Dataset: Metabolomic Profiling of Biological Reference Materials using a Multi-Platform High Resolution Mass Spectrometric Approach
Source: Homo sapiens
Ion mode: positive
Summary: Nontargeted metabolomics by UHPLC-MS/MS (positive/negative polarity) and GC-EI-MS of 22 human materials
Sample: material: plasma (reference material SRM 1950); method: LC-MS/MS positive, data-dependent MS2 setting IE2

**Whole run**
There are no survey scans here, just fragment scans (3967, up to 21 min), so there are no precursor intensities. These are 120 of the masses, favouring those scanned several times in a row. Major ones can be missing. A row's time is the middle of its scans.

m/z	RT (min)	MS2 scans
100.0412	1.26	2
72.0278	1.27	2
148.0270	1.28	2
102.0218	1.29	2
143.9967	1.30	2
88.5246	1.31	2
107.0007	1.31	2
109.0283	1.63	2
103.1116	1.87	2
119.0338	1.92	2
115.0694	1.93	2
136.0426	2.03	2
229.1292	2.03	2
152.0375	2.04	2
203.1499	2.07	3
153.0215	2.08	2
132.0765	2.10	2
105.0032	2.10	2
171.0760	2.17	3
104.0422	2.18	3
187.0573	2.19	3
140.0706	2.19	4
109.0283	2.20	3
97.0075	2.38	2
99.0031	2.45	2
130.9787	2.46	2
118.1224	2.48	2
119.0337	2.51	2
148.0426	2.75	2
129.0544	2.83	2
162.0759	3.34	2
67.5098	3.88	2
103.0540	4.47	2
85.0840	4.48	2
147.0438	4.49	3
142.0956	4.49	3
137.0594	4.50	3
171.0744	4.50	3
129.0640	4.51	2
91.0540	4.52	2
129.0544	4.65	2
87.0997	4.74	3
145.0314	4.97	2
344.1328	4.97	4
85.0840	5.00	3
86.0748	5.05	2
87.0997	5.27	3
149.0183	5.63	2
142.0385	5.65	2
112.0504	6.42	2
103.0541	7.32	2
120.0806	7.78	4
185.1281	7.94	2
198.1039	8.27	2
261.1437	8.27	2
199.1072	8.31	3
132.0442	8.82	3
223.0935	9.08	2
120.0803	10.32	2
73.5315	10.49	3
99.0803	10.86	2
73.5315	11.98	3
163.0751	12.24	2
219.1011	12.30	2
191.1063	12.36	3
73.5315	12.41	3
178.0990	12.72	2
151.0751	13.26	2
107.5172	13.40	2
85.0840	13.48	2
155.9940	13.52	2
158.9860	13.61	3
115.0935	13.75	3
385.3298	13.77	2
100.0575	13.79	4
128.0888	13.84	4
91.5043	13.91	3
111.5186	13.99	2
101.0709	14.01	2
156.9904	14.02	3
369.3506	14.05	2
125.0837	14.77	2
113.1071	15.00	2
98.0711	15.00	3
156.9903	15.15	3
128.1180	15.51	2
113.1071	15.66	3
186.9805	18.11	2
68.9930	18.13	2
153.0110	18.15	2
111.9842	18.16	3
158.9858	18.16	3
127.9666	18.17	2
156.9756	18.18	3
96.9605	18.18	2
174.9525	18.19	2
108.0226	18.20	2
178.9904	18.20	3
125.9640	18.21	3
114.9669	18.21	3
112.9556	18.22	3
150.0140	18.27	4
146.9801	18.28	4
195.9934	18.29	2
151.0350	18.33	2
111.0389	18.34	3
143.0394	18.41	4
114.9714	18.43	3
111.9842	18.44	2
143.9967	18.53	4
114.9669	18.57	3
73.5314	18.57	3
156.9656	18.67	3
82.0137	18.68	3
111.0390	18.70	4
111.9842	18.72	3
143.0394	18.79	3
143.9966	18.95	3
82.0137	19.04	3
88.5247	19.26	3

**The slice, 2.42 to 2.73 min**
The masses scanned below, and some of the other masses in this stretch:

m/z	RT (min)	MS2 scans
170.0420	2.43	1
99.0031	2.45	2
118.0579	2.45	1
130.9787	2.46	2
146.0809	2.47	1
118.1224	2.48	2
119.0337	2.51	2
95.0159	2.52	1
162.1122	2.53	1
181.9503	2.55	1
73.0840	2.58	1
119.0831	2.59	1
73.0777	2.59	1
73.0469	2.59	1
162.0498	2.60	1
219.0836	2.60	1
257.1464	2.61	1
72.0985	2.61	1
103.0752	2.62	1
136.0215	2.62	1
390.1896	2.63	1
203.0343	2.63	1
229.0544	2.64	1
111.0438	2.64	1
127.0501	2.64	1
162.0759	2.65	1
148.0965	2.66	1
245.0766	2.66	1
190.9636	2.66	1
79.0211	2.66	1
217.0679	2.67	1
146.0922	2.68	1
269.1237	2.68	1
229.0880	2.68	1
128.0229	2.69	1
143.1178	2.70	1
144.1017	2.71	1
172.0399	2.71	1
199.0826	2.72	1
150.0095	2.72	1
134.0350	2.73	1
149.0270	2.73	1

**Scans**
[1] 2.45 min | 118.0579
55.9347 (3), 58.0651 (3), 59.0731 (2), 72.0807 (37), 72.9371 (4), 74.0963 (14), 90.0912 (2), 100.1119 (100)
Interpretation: No formula scored well. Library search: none.

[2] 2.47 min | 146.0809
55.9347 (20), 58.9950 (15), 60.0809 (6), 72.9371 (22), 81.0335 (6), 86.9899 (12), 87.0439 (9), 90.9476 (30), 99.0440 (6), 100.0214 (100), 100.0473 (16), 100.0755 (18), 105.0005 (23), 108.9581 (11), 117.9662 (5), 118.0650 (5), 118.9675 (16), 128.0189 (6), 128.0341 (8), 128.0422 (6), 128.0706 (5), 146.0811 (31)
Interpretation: C6H12NO3+; most likely C6H11NO3 as [M+H]+. No structure assigned. Much of the strong signal is not assigned to this ion.

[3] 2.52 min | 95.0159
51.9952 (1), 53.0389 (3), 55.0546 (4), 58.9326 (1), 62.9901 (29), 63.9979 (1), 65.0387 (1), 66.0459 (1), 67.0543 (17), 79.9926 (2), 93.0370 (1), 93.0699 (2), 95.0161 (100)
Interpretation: Ion formula C2H7O2S+; adduct and structure open.
Peak assignments: m/z 62.9901 CH3OS+ | m/z 95.0161 C2H7O2S+ precursor

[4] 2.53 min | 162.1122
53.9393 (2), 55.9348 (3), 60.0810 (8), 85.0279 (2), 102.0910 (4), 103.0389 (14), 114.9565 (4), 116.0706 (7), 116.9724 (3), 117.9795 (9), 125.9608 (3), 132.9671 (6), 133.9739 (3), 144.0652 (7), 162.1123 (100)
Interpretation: Ion formula C7H16NO3+; adduct and structure open.

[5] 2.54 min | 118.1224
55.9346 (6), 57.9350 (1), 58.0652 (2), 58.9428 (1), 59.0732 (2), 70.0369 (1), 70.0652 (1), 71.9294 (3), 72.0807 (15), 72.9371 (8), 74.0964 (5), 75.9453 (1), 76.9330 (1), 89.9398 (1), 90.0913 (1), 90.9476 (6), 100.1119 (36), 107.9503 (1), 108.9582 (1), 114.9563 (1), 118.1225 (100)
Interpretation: Ion formula C6H16NO+; adduct and structure open. Class: Organonitrogen compounds.
Peak assignments: m/z 58.0652 C3H8N+ | m/z 72.0807 C4H10N+ | m/z 74.0964 C4H12N+ | m/z 100.1119 C6H14N+ | m/z 118.1225 C6H16NO+ precursor
Ranked candidates for C6H15NO [M+H]+: N,N-Diethylethanolamine, CCN(CC)CCO (0.33) | other (0.67)

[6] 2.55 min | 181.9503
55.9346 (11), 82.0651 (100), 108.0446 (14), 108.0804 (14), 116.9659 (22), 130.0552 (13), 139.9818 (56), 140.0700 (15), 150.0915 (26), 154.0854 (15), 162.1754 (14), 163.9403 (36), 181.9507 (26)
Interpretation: Losses from the precursor: H2O to 163.9403. No formula scored well. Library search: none.

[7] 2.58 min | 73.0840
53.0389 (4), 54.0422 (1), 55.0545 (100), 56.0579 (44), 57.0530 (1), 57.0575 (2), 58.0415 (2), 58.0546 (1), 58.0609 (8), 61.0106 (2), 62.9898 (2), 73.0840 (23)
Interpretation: Ion formula C4H10N+; adduct and structure open. What was isolated is the M+1 isotope of that ion.

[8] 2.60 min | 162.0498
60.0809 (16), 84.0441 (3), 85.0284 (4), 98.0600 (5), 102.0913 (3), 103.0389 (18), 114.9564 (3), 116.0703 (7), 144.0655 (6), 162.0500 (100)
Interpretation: Fragments with one fitting formula: 84.0441 C4H6NO+. No formula scored well. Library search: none.

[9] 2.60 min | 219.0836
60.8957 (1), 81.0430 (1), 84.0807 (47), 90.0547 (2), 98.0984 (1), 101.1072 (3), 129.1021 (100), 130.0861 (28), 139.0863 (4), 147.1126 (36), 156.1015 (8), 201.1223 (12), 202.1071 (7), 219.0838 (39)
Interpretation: Fragments with one fitting formula: 84.0807 C5H10N+. Often a marker: 84.0807 (lysine or pipecolate immonium); isomers are possible. No formula scored well. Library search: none.

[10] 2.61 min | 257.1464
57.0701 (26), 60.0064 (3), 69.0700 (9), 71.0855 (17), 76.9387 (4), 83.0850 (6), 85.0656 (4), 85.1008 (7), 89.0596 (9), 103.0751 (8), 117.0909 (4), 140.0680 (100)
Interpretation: Ion formula C10H22N2NaO4+; adduct and structure open. Another ion of the same compound would help confirm this.
Peak assignments: m/z 57.0701 C4H9+ | m/z 69.0700 C5H9+ | m/z 71.0855 C5H11+ | m/z 83.0850 C6H11+ | m/z 85.1008 C6H13+ | m/z 89.0596 C4H9O2+ | m/z 103.0751 C5H11O2+ | m/z 117.0909 C6H13O2+ | m/z 140.0680 C5H11NNaO2+

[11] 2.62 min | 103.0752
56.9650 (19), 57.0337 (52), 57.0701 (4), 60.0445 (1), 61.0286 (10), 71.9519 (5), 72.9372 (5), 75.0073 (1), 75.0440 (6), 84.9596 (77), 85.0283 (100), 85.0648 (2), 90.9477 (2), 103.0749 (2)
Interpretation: C5H11O2+; most likely C5H10O2 as [M+H]+. No structure assigned.

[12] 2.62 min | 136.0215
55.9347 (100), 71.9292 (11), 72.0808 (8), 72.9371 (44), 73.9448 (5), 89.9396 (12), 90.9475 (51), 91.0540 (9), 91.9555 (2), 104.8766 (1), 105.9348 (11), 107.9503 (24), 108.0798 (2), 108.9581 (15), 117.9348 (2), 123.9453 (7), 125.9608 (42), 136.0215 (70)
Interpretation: Reads as inorganic or metal-containing ion.

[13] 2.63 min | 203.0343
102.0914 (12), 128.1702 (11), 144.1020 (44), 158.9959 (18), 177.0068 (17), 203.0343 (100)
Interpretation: Ion formula C6H12NaO4S+; adduct and structure open. Another ion of the same compound would help confirm this.

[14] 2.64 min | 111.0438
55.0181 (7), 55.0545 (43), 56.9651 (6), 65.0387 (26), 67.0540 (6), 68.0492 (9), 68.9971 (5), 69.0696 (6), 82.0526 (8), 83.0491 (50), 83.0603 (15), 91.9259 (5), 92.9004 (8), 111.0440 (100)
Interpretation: C6H7O2+; most likely C6H6O2 as [M+H]+. No structure assigned.
Peak assignments: m/z 55.0181 C3H3O+ | m/z 55.0545 C4H7+ | m/z 65.0387 C5H5+ | m/z 67.0540 C5H7+ | m/z 68.9971 C3HO2+ | m/z 83.0491 C5H7O+ | m/z 111.0440 C6H7O2+ precursor
Ranked candidates: Hydroquinone, Oc1ccc(O)cc1 as [M+H]+ (0.22) | 6-hydroxyhex-4-ynoic acid, O=C(O)CCC#CCO as [M+H-H2O]+ (0.04) | other (0.74)

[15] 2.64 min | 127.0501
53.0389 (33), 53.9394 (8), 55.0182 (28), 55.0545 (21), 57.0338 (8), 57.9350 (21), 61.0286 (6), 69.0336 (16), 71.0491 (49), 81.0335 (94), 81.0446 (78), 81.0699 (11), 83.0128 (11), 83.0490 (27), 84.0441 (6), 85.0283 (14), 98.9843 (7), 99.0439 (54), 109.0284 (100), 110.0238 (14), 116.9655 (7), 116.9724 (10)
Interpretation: C5H7N2O2+; most likely C5H6N2O2 as [M+H]+. No structure assigned.

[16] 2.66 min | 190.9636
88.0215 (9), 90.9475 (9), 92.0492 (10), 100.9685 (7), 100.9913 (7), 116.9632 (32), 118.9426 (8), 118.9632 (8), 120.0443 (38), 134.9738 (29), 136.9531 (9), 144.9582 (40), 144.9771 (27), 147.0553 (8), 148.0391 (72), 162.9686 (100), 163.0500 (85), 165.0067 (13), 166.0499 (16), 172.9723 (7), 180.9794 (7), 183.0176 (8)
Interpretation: Losses from the precursor: CO to 162.9686, CH2O2 to 144.9582, C2H2O3 to 116.9632. No formula scored well. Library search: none.

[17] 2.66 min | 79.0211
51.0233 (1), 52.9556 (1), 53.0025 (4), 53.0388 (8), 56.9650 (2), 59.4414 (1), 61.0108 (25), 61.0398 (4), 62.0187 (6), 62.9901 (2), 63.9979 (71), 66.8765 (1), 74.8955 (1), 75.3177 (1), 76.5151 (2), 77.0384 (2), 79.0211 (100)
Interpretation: [M+H]+ of C2H6OS, probably Dimethyl sulfoxide, C[S+](C)[O-].
Peak assignments: m/z 61.0108 C2H5S+ | m/z 79.0211 C2H7OS+ precursor
Ranked candidates for C2H6OS [M+H]+: Dimethyl sulfoxide, C[S+](C)[O-] (0.76) | other (0.24)

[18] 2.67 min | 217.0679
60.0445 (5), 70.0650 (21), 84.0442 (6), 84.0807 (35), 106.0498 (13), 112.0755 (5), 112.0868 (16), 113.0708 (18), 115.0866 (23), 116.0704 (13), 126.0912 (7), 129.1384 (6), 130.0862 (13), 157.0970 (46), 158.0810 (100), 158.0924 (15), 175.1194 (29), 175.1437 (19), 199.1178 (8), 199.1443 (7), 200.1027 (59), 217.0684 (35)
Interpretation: Fragments with one fitting formula: 113.0708 C5H9N2O+, 112.0755 C6H10NO+, 106.0498 C3H8NO3+, 84.0442 C4H6NO+, 70.0650 C4H8N+, 60.0445 C2H6NO+. Often a marker: 70.0650 (proline immonium); isomers are possible. No formula scored well. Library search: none.

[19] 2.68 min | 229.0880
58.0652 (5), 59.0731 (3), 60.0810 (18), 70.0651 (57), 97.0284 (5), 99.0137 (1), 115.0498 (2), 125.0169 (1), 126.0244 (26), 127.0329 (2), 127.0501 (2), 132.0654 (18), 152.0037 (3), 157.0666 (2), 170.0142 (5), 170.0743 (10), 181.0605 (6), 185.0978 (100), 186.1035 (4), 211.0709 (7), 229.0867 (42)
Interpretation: Losses from the precursor: CO2 to 185.0978. Fragments with one fitting formula: 97.0284 C5H5O2+. No formula scored well. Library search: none.

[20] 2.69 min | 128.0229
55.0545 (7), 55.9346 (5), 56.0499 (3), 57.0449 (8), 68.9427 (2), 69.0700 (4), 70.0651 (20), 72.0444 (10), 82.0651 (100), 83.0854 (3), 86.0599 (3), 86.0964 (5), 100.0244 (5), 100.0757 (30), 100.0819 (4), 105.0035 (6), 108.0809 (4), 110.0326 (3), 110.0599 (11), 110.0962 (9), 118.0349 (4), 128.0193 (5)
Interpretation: No formula scored well. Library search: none.

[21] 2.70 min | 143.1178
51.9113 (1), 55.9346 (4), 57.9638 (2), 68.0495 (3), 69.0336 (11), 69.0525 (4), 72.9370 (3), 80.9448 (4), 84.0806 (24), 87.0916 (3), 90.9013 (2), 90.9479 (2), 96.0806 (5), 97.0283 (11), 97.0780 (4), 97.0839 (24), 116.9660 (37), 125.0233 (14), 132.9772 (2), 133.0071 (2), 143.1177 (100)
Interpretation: Ion formula C7H15N2O+; adduct and structure open. This scan alone may not settle the call.

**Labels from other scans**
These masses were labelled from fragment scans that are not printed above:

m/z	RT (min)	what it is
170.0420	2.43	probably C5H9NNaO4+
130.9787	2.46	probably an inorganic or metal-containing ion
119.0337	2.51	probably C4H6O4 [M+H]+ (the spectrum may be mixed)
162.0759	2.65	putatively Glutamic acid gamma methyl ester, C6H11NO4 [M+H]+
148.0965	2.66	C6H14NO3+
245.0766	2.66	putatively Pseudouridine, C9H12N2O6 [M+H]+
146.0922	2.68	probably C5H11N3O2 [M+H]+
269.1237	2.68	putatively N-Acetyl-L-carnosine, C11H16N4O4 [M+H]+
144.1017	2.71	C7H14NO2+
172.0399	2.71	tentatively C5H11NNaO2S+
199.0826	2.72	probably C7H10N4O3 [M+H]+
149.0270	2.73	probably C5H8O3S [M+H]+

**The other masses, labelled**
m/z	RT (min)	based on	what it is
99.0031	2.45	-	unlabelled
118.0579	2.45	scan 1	unlabelled
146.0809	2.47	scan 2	probably C6H11NO3 [M+H]+ (the spectrum may be mixed)
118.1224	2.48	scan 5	C6H16NO+
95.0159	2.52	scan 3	C2H7O2S+
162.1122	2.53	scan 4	probably C7H16NO3+
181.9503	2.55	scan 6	unlabelled
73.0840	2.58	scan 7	perhaps an isotope peak of C4H10N+
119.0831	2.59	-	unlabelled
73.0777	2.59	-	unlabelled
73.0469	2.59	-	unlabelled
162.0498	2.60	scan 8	unlabelled
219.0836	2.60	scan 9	unlabelled
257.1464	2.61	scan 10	probably C10H22N2NaO4+
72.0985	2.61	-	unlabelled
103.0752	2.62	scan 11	probably C5H10O2 [M+H]+
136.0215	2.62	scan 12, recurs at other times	probably an inorganic or metal-containing ion (perhaps background, or a peak's tail)
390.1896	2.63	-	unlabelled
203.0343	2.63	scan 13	probably C6H12NaO4S+
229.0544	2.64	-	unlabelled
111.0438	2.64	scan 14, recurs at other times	probably C6H6O2 [M+H]+ (perhaps background, or a peak's tail)
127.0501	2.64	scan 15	probably C5H6N2O2 [M+H]+
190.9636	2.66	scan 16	unlabelled
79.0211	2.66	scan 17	likely Dimethyl sulfoxide, C2H6OS [M+H]+, usually a lab contaminant
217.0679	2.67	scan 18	unlabelled
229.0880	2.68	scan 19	unlabelled
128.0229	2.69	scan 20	unlabelled
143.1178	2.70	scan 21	probably C7H15N2O+
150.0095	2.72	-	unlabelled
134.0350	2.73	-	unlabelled